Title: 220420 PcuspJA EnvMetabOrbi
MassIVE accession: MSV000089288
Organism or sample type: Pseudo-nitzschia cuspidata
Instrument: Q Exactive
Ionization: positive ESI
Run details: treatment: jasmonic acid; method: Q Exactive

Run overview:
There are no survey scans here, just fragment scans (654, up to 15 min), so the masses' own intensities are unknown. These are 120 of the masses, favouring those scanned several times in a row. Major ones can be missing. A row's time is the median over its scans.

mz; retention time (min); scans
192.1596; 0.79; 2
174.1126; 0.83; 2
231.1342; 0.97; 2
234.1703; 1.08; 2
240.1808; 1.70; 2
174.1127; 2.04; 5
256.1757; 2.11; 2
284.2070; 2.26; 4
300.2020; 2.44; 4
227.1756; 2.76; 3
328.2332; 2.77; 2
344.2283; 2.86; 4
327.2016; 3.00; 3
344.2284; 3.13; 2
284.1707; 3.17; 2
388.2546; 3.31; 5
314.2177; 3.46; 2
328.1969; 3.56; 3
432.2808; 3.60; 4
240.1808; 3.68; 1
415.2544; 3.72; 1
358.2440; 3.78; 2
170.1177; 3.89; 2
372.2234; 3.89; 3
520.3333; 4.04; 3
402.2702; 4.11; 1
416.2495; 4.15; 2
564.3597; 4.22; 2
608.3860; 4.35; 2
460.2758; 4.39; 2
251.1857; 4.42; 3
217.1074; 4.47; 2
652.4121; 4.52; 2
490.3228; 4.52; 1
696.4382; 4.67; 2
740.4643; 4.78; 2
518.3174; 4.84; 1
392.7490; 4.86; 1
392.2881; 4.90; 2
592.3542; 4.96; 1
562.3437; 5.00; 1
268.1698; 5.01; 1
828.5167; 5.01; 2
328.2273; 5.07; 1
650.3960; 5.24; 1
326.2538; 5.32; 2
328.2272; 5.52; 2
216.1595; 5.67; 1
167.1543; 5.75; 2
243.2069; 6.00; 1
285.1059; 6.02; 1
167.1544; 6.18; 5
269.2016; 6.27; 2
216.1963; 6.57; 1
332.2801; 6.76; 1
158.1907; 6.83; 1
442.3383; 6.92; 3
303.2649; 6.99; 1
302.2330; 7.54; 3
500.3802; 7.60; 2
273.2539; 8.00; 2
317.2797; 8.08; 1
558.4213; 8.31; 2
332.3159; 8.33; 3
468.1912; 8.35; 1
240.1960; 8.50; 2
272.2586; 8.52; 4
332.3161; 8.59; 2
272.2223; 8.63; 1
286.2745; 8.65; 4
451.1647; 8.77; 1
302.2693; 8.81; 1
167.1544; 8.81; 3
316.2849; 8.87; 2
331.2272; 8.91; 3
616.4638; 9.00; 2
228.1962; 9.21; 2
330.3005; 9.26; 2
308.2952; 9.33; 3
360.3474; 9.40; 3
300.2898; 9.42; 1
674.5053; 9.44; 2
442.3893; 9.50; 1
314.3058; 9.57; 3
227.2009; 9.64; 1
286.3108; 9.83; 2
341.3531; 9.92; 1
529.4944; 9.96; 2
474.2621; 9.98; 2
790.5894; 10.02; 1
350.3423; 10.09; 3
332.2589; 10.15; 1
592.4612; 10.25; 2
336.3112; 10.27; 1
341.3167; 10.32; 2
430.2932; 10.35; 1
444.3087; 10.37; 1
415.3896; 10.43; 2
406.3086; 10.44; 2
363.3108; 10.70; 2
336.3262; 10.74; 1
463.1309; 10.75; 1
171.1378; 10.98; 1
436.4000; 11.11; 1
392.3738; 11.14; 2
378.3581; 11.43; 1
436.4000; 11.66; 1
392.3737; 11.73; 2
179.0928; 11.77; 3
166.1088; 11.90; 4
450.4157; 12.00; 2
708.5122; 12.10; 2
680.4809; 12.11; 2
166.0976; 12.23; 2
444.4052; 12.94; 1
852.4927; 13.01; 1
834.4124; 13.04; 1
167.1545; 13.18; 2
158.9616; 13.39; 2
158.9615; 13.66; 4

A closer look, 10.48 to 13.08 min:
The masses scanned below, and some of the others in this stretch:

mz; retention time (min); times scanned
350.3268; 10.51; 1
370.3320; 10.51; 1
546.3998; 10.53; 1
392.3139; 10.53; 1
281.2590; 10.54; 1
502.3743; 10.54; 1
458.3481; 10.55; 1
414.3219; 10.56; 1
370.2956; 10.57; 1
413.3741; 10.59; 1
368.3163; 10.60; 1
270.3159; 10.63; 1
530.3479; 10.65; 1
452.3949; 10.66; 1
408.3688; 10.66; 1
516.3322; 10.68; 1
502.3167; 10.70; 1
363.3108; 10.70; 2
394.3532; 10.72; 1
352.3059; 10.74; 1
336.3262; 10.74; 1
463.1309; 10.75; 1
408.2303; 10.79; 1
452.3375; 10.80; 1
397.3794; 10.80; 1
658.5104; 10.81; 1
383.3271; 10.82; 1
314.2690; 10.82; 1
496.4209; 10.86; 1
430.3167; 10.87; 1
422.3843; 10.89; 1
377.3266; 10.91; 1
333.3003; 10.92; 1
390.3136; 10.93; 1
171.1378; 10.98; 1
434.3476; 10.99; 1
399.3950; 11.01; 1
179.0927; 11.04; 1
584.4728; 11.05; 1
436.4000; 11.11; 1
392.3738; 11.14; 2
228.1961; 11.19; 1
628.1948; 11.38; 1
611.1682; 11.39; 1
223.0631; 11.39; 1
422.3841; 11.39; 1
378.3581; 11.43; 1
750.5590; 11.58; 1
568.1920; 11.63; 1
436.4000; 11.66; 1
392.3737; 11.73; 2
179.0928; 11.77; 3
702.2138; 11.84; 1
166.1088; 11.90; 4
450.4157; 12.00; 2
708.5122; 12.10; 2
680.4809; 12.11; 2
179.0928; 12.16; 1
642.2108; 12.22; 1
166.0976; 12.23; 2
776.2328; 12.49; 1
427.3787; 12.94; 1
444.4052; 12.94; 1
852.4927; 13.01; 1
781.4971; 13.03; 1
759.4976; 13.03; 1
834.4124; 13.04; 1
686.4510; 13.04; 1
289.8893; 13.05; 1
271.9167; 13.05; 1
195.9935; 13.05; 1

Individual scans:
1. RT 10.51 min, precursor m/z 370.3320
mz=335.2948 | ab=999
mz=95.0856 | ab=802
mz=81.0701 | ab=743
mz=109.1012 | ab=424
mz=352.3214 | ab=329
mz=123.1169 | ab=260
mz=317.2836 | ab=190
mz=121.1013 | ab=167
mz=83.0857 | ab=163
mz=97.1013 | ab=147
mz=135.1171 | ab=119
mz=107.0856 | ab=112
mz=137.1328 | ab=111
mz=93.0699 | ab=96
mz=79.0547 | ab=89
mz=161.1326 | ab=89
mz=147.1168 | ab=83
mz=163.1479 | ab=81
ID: The ion is C22H44NO3+. Confidence 0.99.
Assigned peaks: 352.3214 C22H42NO2+; 335.2948 C22H39O2+; 317.2836 C22H37O+; 163.1479 C12H19+; 161.1326 C12H17+; 147.1168 C11H15+; 137.1328 C10H17+; 135.1171 C10H15+; 123.1169 C9H15+; 121.1013 C9H13+; 109.1012 C8H13+; 107.0856 C8H11+; 97.1013 C7H13+; 95.0856 C7H11+; 93.0699 C7H9+; 83.0857 C6H11+; 81.0701 C6H9+; 79.0547 C6H7+

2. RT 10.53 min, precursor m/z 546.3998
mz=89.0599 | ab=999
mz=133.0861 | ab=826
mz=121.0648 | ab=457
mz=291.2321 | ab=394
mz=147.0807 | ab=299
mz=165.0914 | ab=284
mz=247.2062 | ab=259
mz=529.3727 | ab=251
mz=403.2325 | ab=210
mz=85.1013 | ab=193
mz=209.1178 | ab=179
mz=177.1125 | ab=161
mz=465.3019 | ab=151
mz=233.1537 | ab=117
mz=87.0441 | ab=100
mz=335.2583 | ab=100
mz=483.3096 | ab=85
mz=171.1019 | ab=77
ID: Tentatively CCCCCCCCCc1ccc(OCCOCCOCCOCCOCCOCCOCCO)cc1 or a related isomer (C29H52O8, [M+NH4]+). Confidence 0.52.
Assigned peaks: 529.3727 C29H53O8+; 403.2325 C20H35O8+; 291.2321 C19H31O2+; 247.2062 C17H27O+; 233.1537 C15H21O2+; 209.1178 C12H17O3+; 171.1019 C9H15O3+; 165.0914 C10H13O2+; 147.0807 C10H11O+; 121.0648 C8H9O+; 87.0441 C4H7O2+; 85.1013 C6H13+
Ranked candidates for C29H52O8 [M+NH4]+: CCCCCCCCCc1ccc(OCCOCCOCCOCCOCCOCCOCCO)cc1 22%; CCCCCCC(C)(C)c1ccc(OCCOCCOCCOCCOCCOCCOCCO)cc1 18%; something else 60%

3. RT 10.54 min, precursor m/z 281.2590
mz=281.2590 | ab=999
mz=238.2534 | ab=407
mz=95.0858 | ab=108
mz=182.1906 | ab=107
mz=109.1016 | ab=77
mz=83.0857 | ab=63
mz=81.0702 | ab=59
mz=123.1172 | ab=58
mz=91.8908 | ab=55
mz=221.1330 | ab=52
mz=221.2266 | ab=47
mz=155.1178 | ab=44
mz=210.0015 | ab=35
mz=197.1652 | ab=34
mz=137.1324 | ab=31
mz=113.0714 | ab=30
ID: The ion is C17H33N2O+. Confidence 0.99.
Assigned peaks: 281.2590 precursor; 238.2534 C16H32N+; 221.2266 C16H29+; 197.1652 C11H21N2O+; 182.1906 C12H24N+; 155.1178 C8H15N2O+; 137.1324 C10H17+; 123.1172 C9H15+; 113.0714 C5H9N2O+; 109.1016 C8H13+; 95.0858 C7H11+; 83.0857 C6H11+; 81.0702 C6H9+

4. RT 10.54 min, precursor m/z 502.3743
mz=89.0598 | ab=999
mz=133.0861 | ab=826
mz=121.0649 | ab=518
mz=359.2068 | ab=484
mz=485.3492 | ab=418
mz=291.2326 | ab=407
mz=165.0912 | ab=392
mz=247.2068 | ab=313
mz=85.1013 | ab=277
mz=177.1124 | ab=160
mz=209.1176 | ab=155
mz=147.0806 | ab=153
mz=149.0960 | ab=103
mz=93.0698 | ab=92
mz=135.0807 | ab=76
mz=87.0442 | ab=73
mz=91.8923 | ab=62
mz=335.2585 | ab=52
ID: Ion C27H52NO7+, likely [M+NH4]+ of C27H48O7; structure open. Confidence 1.00.
Assigned peaks: 485.3492 C27H49O7+; 359.2068 C18H31O7+; 247.2068 C17H27O+; 209.1176 C12H17O3+; 165.0912 C10H13O2+; 149.0960 C10H13O+; 147.0806 C10H11O+; 135.0807 C9H11O+; 121.0649 C8H9O+; 93.0698 C7H9+; 87.0442 C4H7O2+; 85.1013 C6H13+
Ranked candidates for C27H48O7 [M+NH4]+: CCCCCCC(C)(C)c1ccc(OCCOCCOCCOCCOCCOCCO)cc1 21%; CCCCCCCCCc1ccc(OCCOCCOCCOCCOCCOCCO)cc1 14%; something else 65%

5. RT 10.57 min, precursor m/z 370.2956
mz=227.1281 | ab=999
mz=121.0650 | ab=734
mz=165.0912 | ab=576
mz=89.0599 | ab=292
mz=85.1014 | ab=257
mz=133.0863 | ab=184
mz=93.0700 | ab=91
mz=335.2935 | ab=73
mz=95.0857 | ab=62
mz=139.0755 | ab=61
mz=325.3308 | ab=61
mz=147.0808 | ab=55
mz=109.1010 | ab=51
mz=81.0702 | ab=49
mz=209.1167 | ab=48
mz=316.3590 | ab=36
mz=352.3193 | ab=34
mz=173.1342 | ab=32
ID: Ion C21H40NO4+, likely [M+NH4]+ of C21H36O4; structure open. Confidence 0.98.
Assigned peaks: 227.1281 C12H19O4+; 165.0912 C10H13O2+; 147.0808 C10H11O+; 139.0755 C8H11O2+; 121.0650 C8H9O+; 109.1010 C8H13+; 95.0857 C7H11+; 93.0700 C7H9+; 85.1014 C6H13+; 81.0702 C6H9+
Ranked candidates for C21H36O4 [M+NH4]+: CCCCCCC(C)(C)c1ccc(OCCOCCOCCO)cc1 29%; something else 71%

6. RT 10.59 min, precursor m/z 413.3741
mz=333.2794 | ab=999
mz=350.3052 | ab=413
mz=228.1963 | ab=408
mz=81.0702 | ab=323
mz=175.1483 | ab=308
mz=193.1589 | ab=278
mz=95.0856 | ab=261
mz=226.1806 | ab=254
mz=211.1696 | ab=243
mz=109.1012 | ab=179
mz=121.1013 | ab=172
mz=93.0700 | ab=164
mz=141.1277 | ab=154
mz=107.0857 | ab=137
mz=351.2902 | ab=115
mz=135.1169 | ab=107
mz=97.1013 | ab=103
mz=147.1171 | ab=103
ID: Candidate ion formulas, none certain: C24H49N2O3+, score 0.65. The first would be C24H48N2O3 as [M+H]+. Assuming C24H49N2O3+: peaks explained: 350.3052 C22H40NO2+, 228.1963 C13H26NO2+, 226.1806 C13H24NO2+, 211.1696 C13H23O2+, 193.1589 C13H21O+, 175.1483 C13H19+, 147.1171 C11H15+, 141.1277 C9H17O+, 135.1169 C10H15+, 121.1013 C9H13+, 109.1012 C8H13+, 107.0857 C8H11+, 97.1013 C7H13+, 95.0856 C7H11+, 93.0700 C7H9+, 81.0702 C6H9+. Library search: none.

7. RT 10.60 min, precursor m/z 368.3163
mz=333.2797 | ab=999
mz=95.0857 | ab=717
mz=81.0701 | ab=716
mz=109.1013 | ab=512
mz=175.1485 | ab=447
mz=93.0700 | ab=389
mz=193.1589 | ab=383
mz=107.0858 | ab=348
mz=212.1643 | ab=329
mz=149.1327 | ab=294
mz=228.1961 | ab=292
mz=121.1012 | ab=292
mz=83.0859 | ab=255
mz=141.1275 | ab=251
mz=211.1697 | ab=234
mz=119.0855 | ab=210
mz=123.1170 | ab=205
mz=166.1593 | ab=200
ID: A weak lead: FA 20:1 amide of glycine, C22H41NO3, [M+H]+. Confidence 0.53.
Assigned peaks: 333.2797 C22H37O2+; 228.1961 C13H26NO2+; 212.1643 C12H22NO2+; 211.1697 C13H23O2+; 193.1589 C13H21O+; 175.1485 C13H19+; 166.1593 C11H20N+; 149.1327 C11H17+; 141.1275 C9H17O+; 123.1170 C9H15+; 121.1012 C9H13+; 119.0855 C9H11+; 109.1013 C8H13+; 107.0858 C8H11+; 95.0857 C7H11+; 93.0700 C7H9+; 83.0859 C6H11+; 81.0701 C6H9+

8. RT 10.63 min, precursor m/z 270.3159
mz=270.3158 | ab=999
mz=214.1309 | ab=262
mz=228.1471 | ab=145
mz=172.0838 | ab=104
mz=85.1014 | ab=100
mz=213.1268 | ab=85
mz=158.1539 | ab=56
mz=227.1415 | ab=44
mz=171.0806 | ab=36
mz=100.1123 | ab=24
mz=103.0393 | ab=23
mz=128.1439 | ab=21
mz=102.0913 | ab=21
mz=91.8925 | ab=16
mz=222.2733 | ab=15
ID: Tentative composition C18H40N+.

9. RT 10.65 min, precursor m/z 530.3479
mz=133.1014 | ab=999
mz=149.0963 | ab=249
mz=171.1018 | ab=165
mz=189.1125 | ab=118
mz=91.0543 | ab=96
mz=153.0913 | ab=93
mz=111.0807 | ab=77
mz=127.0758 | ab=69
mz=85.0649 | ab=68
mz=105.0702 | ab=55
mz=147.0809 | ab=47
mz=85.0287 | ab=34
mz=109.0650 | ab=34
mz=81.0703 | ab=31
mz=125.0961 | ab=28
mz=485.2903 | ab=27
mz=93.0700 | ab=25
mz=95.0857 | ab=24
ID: The ion is C31H48NO6+. Confidence 0.97.
Assigned peaks: 189.1125 C9H17O4+; 171.1018 C9H15O3+; 153.0913 C9H13O2+; 149.0963 C10H13O+; 147.0809 C10H11O+; 133.1014 C10H13+; 127.0758 C7H11O2+; 111.0807 C7H11O+; 105.0702 C8H9+; 91.0543 C7H7+; 85.0649 C5H9O+

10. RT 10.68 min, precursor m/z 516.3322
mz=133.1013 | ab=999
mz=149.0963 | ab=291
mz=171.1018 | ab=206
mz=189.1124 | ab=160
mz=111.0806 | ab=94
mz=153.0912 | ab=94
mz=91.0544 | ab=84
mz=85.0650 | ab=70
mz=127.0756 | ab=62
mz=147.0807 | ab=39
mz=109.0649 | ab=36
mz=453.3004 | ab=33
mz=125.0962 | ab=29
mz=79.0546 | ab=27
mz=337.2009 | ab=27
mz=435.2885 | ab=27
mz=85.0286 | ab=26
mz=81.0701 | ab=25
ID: Candidate ion formulas, none certain: C30H46NO6+, score 0.86. Assuming C30H46NO6+: fragment formulas: 189.1124 C9H17O4+, 171.1018 C9H15O3+, 153.0912 C9H13O2+, 149.0963 C10H13O+, 133.1013 C10H13+, 127.0756 C7H11O2+, 111.0806 C7H11O+, 91.0544 C7H7+, 85.0650 C5H9O+. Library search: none.

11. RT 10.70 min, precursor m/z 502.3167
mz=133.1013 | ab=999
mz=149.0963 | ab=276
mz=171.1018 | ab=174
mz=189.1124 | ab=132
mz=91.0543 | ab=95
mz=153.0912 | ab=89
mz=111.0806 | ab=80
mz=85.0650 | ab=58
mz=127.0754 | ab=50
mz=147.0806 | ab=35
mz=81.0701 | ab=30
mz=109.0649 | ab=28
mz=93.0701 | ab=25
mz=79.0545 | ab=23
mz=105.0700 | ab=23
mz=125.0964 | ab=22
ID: [M+NH4]+ of C29H40O6; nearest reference CCCc1ccc(C2OC(C(O)CO)C3OC(c4ccc(CCC)cc4)OC(CCC)C3O2)cc1, or a close isomer.
Assigned peaks: 189.1124 C9H17O4+; 171.1018 C9H15O3+; 153.0912 C9H13O2+; 149.0963 C10H13O+; 147.0806 C10H11O+; 133.1013 C10H13+; 109.0649 C7H9O+; 105.0700 C8H9+; 91.0543 C7H7+; 85.0650 C5H9O+; 79.0545 C6H7+

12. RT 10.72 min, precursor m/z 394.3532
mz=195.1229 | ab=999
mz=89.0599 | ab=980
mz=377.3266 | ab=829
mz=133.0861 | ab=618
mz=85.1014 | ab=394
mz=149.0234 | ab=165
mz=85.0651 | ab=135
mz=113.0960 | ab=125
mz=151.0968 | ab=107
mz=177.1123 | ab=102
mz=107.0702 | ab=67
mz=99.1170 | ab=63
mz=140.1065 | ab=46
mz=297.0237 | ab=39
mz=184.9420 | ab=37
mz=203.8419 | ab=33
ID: Ion C21H48NO5+, likely [M+NH4]+ of C21H44O5; structure open. Confidence 0.97.
Assigned peaks: 377.3266 C21H45O5+; 195.1229 C8H19O5+; 151.0968 C6H15O4+; 113.0960 C7H13O+; 107.0702 C4H11O3+; 99.1170 C7H15+; 85.1014 C6H13+; 85.0651 C5H9O+
Ranked candidates for C21H44O5 [M+NH4]+: 2-[2-[2-(2-tridecoxyethoxy)ethoxy]ethoxy]ethanol, CCCCCCCCCCCCCOCCOCCOCCOCCO 39%; 2-[2-[2-[2-(11-methyldodecoxy)ethoxy]ethoxy]ethoxy]ethanol, CC(C)CCCCCCCCCCOCCOCCOCCOCCO 11%; CCCCCCCCCC(C)CCOCCOCCOCCOCCO (in silico) 3%; something else 47%

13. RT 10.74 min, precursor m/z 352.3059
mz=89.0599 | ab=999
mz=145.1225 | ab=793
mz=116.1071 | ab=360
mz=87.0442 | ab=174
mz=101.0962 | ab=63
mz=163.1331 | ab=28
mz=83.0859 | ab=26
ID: Tentative composition C18H42NO5+. The call may need more than this one scan. Confidence 0.53.
Assigned peaks: 145.1225 C8H17O2+; 101.0962 C6H13O+; 87.0442 C4H7O2+

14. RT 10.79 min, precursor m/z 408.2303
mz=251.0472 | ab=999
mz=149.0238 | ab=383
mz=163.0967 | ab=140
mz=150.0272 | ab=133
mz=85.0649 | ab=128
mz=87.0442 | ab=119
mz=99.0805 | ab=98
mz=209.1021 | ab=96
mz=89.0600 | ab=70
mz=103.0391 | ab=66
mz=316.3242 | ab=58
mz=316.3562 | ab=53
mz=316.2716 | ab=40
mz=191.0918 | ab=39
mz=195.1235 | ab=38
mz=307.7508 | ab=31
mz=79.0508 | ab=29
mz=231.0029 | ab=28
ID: By mass alone: 163.0967 C7H15O4+, 103.0391 C4H7O3+, 99.0805 C6H11O+, 89.0600 C4H9O2+, 87.0442 C4H7O2+, 85.0649 C5H9O+. Candidate ion formulas, none certain: C22H35NO4P+, score 0.21. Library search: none.

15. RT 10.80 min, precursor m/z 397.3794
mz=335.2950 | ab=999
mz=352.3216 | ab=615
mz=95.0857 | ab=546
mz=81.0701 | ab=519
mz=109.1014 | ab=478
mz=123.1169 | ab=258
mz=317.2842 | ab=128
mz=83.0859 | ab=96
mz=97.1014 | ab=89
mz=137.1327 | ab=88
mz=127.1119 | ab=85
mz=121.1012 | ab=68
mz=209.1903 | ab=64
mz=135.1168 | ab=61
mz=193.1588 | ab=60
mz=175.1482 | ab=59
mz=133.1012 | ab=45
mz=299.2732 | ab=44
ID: Losses from the precursor: C2H7N to 352.3216. By mass alone: 137.1327 C10H17+, 135.1168 C10H15+, 127.1119 C8H15O+, 123.1169 C9H15+, 121.1012 C9H13+, 109.1014 C8H13+, 97.1014 C7H13+, 95.0857 C7H11+, 83.0859 C6H11+, 81.0701 C6H9+. Candidate ion formulas, none certain: C24H49N2O2+, score 0.29. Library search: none.

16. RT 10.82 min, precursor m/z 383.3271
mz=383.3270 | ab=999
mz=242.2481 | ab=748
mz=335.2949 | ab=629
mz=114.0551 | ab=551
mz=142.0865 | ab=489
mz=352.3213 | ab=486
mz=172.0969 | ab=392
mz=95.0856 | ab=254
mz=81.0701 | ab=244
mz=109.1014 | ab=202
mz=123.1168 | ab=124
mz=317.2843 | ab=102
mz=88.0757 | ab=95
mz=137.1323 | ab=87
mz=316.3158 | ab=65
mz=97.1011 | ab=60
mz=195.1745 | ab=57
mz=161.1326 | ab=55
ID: Tentative composition C22H43N2O3+. Confidence 0.56.
Assigned peaks: 383.3270 precursor; 242.2481 C15H32NO+; 195.1745 C13H23O+; 172.0969 C8H14NO3+; 161.1326 C12H17+; 142.0865 C7H12NO2+; 137.1323 C10H17+; 123.1168 C9H15+; 114.0551 C5H8NO2+; 109.1014 C8H13+; 97.1011 C7H13+; 95.0856 C7H11+; 88.0757 C4H10NO+; 81.0701 C6H9+

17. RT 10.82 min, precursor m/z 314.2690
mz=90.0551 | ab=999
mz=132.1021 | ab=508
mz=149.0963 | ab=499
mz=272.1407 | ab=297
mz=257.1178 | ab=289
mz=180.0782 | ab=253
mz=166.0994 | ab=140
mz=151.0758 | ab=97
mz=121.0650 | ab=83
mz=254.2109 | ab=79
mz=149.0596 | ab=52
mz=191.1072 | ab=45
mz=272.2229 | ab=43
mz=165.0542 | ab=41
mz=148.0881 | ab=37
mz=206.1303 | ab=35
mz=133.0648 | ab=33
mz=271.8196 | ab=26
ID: Candidate ion formulas, none certain: C18H36NO3+, score 0.62. The first would be C18H35NO3 as [M+H]+. Assuming C18H36NO3+: fragment formulas: 272.2229 C15H30NO3+, 254.2109 C15H28NO2+, 151.0758 C9H11O2+, 149.0963 C10H13O+, 132.1021 C6H14NO2+, 121.0650 C8H9O+, 90.0551 C3H8NO2+. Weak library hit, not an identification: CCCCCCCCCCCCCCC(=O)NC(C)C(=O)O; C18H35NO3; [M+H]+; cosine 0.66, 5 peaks.

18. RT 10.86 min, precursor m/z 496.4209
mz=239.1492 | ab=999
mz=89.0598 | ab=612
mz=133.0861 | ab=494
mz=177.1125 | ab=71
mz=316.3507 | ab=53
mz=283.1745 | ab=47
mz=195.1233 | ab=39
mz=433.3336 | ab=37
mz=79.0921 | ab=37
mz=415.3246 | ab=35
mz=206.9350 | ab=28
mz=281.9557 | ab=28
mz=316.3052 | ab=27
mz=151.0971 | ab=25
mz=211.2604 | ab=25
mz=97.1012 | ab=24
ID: Tentative composition C26H58NO7+. Confidence 0.68.
Assigned peaks: 283.1745 C12H27O7+; 239.1492 C10H23O6+
Ranked candidates for C26H54O7 [M+NH4]+: 3,6,9,12,15,18-Hexaoxadotriacontan-1-ol, CCCCCCCCCCCCCCOCCOCCOCCOCCOCCOCCO 14%; CCCCCCCCCCCCC(C)OCCOCCOCCOCCOCCOCCO (in silico) 12%; something else 74%

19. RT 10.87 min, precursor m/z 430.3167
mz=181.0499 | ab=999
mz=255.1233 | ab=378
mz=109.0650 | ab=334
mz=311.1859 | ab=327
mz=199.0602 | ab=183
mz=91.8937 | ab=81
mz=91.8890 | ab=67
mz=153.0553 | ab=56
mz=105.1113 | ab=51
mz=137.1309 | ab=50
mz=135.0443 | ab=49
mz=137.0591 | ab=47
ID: By mass alone: 153.0553 C8H9O3+, 109.0650 C7H9O+. Formula: undetermined. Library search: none.

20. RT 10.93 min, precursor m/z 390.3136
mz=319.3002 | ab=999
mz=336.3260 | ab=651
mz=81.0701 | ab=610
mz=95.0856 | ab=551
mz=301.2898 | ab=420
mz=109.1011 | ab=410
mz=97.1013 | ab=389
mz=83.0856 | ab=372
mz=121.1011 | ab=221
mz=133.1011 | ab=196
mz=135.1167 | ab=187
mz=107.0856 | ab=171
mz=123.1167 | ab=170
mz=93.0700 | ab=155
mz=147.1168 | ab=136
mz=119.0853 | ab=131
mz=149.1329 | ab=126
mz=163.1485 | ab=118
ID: By mass alone: 163.1485 C12H19+, 149.1329 C11H17+, 147.1168 C11H15+, 135.1167 C10H15+, 133.1011 C10H13+, 123.1167 C9H15+, 121.1011 C9H13+, 119.0853 C9H11+, 109.1011 C8H13+, 107.0856 C8H11+, 97.1013 C7H13+, 95.0856 C7H11+, 93.0700 C7H9+, 83.0856 C6H11+, 81.0701 C6H9+. Formula: undetermined. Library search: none.

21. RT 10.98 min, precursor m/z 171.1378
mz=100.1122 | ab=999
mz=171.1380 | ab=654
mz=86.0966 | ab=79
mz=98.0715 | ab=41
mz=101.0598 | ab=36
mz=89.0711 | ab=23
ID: By mass alone: 100.1122 C6H14N+. Formula: undetermined. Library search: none.

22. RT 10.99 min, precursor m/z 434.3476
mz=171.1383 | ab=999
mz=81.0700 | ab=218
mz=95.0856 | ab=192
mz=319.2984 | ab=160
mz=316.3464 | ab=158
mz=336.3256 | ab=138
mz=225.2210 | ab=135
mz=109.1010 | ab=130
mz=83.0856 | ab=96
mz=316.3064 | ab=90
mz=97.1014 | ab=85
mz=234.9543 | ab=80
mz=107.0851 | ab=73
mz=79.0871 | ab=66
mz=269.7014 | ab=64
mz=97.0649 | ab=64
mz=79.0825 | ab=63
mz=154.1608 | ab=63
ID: Candidate ion formulas, none certain: C23H48NO6+, score 0.65. The first would be C23H44O6 as [M+NH4]+. Assuming C23H48NO6+: assigned product ions: 336.3256 C22H42NO+, 225.2210 C15H29O+, 171.1383 C10H19O2+, 109.1010 C8H13+, 107.0851 C8H11+, 97.1014 C7H13+, 97.0649 C6H9O+, 95.0856 C7H11+, 83.0856 C6H11+, 81.0700 C6H9+. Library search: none.

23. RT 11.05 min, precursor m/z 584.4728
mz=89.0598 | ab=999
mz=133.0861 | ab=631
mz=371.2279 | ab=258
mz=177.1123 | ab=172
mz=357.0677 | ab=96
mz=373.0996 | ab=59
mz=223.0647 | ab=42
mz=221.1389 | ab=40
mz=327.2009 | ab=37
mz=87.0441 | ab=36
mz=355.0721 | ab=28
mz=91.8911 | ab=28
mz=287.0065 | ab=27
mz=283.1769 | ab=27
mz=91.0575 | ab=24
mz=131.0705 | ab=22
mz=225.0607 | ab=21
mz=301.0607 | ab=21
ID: Tentatively CCCCCCCCCCCCCCOCCOCCOCCOCCOCCOCCOCCOCCO or a related isomer (C30H62O9, [M+NH4]+). Confidence 0.59.
Assigned peaks: 371.2279 C16H35O9+; 177.1123 C8H17O4+; 133.0861 C6H13O3+; 89.0598 C4H9O2+

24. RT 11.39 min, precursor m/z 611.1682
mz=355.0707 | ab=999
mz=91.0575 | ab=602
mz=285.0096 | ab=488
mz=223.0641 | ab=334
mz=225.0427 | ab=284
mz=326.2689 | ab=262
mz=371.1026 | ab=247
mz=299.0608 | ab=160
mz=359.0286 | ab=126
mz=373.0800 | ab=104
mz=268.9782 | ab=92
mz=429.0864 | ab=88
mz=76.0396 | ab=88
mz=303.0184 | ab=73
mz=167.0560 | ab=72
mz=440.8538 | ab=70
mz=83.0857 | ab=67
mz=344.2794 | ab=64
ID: Likely siloxane background ion. Confidence 0.95.

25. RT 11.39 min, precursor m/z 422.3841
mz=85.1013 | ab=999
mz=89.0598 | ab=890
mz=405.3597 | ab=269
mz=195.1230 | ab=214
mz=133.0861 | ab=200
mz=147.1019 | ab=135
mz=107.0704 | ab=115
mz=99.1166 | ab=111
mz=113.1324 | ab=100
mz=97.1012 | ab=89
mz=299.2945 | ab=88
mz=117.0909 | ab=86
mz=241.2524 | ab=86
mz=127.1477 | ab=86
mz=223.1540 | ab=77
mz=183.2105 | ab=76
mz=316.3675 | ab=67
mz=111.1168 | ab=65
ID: Tentatively 2-[2-[2-(2-pentadecoxyethoxy)ethoxy]ethoxy]ethanol, CCCCCCCCCCCCCCCOCCOCCOCCOCCO or a related isomer (C23H48O5, [M+NH4]+). Confidence 0.52.
Assigned peaks: 223.1540 C10H23O5+; 195.1230 C8H19O5+; 183.2105 C13H27+; 147.1019 C7H15O3+; 127.1477 C9H19+; 117.0909 C6H13O2+; 113.1324 C8H17+; 111.1168 C8H15+; 107.0704 C4H11O3+; 99.1166 C7H15+; 97.1012 C7H13+; 85.1013 C6H13+
Ranked candidates for C23H48O5 [M+NH4]+: 2-[2-[2-(2-pentadecoxyethoxy)ethoxy]ethoxy]ethanol, CCCCCCCCCCCCCCCOCCOCCOCCOCCO 38%; 1-[2-[2-[2-(2-ethoxyethoxy)ethoxy]ethoxy]ethoxy]tridecane, CCCCCCCCCCCCCOCCOCCOCCOCCOCC 4%; CC(C)CCCC(C)CCCC(C)CCOCCOCCOCCOCCO 3%; something else 55%

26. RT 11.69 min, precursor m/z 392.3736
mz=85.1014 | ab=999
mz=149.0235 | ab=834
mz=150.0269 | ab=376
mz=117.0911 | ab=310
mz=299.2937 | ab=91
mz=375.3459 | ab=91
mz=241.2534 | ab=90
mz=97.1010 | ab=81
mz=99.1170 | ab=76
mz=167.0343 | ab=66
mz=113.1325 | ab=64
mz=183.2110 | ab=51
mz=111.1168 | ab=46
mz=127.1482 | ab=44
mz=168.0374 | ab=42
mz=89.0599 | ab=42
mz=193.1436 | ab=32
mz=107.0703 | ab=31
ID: Ion C22H50NO4+, likely [M+NH4]+ of C22H46O4; structure open. Confidence 0.90.
Assigned peaks: 183.2110 C13H27+; 127.1482 C9H19+; 117.0911 C6H13O2+; 113.1325 C8H17+; 111.1168 C8H15+; 99.1170 C7H15+; 97.1010 C7H13+; 85.1014 C6H13+
Ranked candidates for C22H46O4 [M+NH4]+: CCCCCCCCCCCCCOCC(C)OCC(C)OCC(C)O (in silico) 14%; 2-[2-[2-(11-methyldodecoxy)propoxy]propoxy]propan-1-ol, CC(C)CCCCCCCCCCOC(C)COC(C)COC(C)CO 4%; something else 82%

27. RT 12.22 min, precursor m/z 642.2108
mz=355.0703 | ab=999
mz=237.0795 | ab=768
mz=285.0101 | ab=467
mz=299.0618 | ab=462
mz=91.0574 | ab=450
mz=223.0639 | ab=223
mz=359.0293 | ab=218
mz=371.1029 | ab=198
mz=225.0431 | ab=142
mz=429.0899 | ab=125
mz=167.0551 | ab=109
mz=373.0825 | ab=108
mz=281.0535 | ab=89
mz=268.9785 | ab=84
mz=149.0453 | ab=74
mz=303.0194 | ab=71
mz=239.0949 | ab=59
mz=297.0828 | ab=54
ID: Likely siloxane background ion. Confidence 0.95.

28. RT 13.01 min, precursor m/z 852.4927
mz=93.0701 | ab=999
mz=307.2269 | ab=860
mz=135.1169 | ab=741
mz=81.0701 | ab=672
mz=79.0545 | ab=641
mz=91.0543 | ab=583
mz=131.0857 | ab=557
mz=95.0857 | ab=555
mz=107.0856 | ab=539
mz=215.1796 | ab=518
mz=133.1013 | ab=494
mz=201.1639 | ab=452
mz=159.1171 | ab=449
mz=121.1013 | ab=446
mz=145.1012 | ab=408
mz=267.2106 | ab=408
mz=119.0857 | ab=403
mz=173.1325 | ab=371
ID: By mass alone: 173.1325 C13H17+, 159.1171 C12H15+, 145.1012 C11H13+, 135.1169 C10H15+, 133.1013 C10H13+, 131.0857 C10H11+, 121.1013 C9H13+, 119.0857 C9H11+, 107.0856 C8H11+, 95.0857 C7H11+, 93.0701 C7H9+, 91.0543 C7H7+, 81.0701 C6H9+, 79.0545 C6H7+. Commonly read as 91.0543 (benzyl or tropylium), though other structures fit. Formula: undetermined. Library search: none.

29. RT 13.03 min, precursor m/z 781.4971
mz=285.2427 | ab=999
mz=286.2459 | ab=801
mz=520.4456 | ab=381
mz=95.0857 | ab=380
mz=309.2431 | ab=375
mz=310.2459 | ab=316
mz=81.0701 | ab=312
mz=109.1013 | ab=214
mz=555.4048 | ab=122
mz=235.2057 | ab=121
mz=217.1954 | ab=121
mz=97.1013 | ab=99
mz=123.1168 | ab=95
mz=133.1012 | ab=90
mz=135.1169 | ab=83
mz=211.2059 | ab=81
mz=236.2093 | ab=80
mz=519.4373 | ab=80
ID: By mass alone: 135.1169 C10H15+, 133.1012 C10H13+, 123.1168 C9H15+, 109.1013 C8H13+, 97.1013 C7H13+, 95.0857 C7H11+, 81.0701 C6H9+. Formula: undetermined. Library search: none.

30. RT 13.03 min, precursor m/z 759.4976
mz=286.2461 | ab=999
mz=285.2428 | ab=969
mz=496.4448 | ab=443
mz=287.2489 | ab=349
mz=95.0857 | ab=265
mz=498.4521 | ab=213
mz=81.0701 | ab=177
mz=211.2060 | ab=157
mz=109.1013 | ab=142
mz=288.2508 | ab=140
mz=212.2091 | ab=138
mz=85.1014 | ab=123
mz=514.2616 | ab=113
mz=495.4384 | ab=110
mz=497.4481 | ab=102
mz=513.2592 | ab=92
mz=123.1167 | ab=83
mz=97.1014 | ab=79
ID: By mass alone: 123.1167 C9H15+, 109.1013 C8H13+, 97.1014 C7H13+, 95.0857 C7H11+, 85.1014 C6H13+, 81.0701 C6H9+. Formula: undetermined. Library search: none.

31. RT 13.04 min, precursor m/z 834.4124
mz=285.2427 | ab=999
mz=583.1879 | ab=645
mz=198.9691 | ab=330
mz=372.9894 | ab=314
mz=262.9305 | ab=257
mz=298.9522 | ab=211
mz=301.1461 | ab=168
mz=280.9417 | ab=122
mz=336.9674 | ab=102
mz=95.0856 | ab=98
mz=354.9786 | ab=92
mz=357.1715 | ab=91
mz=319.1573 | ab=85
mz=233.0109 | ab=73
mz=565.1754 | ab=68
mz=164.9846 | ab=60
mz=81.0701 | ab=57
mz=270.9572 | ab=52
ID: By mass alone: 95.0856 C7H11+, 81.0701 C6H9+. Formula: undetermined. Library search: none.

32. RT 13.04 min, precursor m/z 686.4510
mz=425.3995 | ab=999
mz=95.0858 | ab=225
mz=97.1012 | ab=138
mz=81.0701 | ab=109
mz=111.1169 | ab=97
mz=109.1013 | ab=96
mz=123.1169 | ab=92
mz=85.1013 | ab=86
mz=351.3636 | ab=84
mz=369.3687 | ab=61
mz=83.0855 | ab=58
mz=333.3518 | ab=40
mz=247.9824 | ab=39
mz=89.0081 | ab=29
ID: By mass alone: 123.1169 C9H15+, 111.1169 C8H15+, 109.1013 C8H13+, 97.1012 C7H13+, 95.0858 C7H11+, 85.1013 C6H13+, 83.0855 C6H11+, 81.0701 C6H9+. Formula: undetermined. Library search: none.

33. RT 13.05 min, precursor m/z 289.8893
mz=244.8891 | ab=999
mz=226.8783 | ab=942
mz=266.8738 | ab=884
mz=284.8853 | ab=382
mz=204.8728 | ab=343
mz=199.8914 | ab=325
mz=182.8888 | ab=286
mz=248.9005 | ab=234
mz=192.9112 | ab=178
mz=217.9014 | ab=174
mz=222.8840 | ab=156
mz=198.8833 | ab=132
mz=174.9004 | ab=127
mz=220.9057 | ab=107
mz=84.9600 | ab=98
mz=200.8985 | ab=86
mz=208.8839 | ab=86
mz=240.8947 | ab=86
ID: Likely inorganic or metal-containing ion. Confidence 0.80.

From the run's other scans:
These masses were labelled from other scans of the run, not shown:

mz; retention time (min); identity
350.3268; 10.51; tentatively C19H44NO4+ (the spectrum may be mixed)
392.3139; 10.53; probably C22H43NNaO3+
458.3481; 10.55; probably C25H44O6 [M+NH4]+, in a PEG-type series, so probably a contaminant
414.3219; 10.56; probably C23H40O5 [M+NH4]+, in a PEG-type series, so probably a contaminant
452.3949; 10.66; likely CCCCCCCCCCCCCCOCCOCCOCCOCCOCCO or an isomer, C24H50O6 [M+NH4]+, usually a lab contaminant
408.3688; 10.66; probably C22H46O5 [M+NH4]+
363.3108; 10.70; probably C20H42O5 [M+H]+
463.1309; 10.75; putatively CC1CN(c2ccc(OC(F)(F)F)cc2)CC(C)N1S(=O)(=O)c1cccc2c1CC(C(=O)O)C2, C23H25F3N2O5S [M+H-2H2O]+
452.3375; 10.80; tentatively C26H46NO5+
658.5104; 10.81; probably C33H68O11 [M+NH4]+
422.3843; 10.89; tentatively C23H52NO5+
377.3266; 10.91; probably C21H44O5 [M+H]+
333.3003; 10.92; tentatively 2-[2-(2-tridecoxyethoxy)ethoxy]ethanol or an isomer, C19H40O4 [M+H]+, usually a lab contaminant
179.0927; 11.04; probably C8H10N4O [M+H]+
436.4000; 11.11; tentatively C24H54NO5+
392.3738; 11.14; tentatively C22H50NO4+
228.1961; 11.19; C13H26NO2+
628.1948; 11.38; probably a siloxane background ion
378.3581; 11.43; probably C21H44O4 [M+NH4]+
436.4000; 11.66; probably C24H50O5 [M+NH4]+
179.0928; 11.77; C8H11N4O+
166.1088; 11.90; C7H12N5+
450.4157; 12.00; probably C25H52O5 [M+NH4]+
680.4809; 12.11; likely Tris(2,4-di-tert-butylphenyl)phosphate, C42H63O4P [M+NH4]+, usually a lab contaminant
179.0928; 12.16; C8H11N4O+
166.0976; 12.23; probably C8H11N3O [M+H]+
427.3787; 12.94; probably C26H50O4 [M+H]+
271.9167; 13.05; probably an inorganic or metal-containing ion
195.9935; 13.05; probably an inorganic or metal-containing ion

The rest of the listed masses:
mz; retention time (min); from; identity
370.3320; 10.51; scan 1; C22H44NO3+
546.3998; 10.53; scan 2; tentatively CCCCCCCCCc1ccc(OCCOCCOCCOCCOCCOCCOCCO)cc1 or an isomer, C29H52O8 [M+NH4]+, usually a lab contaminant
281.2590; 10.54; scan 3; C17H33N2O+
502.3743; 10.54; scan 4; probably C27H48O7 [M+NH4]+, in a PEG-type series, so probably a contaminant
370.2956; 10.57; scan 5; probably C21H36O4 [M+NH4]+, in a PEG-type series, so probably a contaminant
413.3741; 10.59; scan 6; unlabelled
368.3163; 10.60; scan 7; tentatively FA 20:1 amide of glycine, C22H41NO3 [M+H]+
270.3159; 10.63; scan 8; tentatively C18H40N+
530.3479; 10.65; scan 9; C31H48NO6+
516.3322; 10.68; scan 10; unlabelled
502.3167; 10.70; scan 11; tentatively CCCc1ccc(C2OC(C(O)CO)C3OC(c4ccc(CCC)cc4)OC(CCC)C3O2)cc1 or an isomer, C29H40O6 [M+NH4]+
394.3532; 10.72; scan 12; probably C21H44O5 [M+NH4]+
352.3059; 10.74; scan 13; tentatively C18H42NO5+
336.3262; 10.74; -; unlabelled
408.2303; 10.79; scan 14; unlabelled
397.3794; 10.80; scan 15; unlabelled
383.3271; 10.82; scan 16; tentatively C22H43N2O3+
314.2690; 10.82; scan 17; unlabelled
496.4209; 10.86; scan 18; tentatively C26H58NO7+
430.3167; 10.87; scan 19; unlabelled
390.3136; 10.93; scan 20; unlabelled
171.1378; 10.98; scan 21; unlabelled
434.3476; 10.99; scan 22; unlabelled
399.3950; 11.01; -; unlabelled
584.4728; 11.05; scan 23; tentatively CCCCCCCCCCCCCCOCCOCCOCCOCCOCCOCCOCCOCCO or an isomer, C30H62O9 [M+NH4]+, usually a lab contaminant
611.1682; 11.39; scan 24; probably a siloxane background ion
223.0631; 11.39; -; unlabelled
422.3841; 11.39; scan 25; tentatively 2-[2-[2-(2-pentadecoxyethoxy)ethoxy]ethoxy]ethanol or an isomer, C23H48O5 [M+NH4]+, usually a lab contaminant
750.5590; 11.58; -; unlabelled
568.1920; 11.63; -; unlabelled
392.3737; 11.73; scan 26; probably C22H46O4 [M+NH4]+
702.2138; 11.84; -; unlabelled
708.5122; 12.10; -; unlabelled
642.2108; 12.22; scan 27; probably a siloxane background ion
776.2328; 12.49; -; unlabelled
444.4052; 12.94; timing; probably [M+NH4]+ of the molecule that gives 427.3787 (C26H50O4)
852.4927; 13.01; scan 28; unlabelled
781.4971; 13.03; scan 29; unlabelled
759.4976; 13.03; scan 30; unlabelled
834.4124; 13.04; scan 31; unlabelled
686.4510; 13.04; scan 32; unlabelled
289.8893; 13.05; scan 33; probably an inorganic or metal-containing ion

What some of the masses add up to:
- At 12.94 min, 2 masses probably come from one molecule, C26H50O4: 427.3787 [M+H]+ and 444.4052 [M+NH4]+.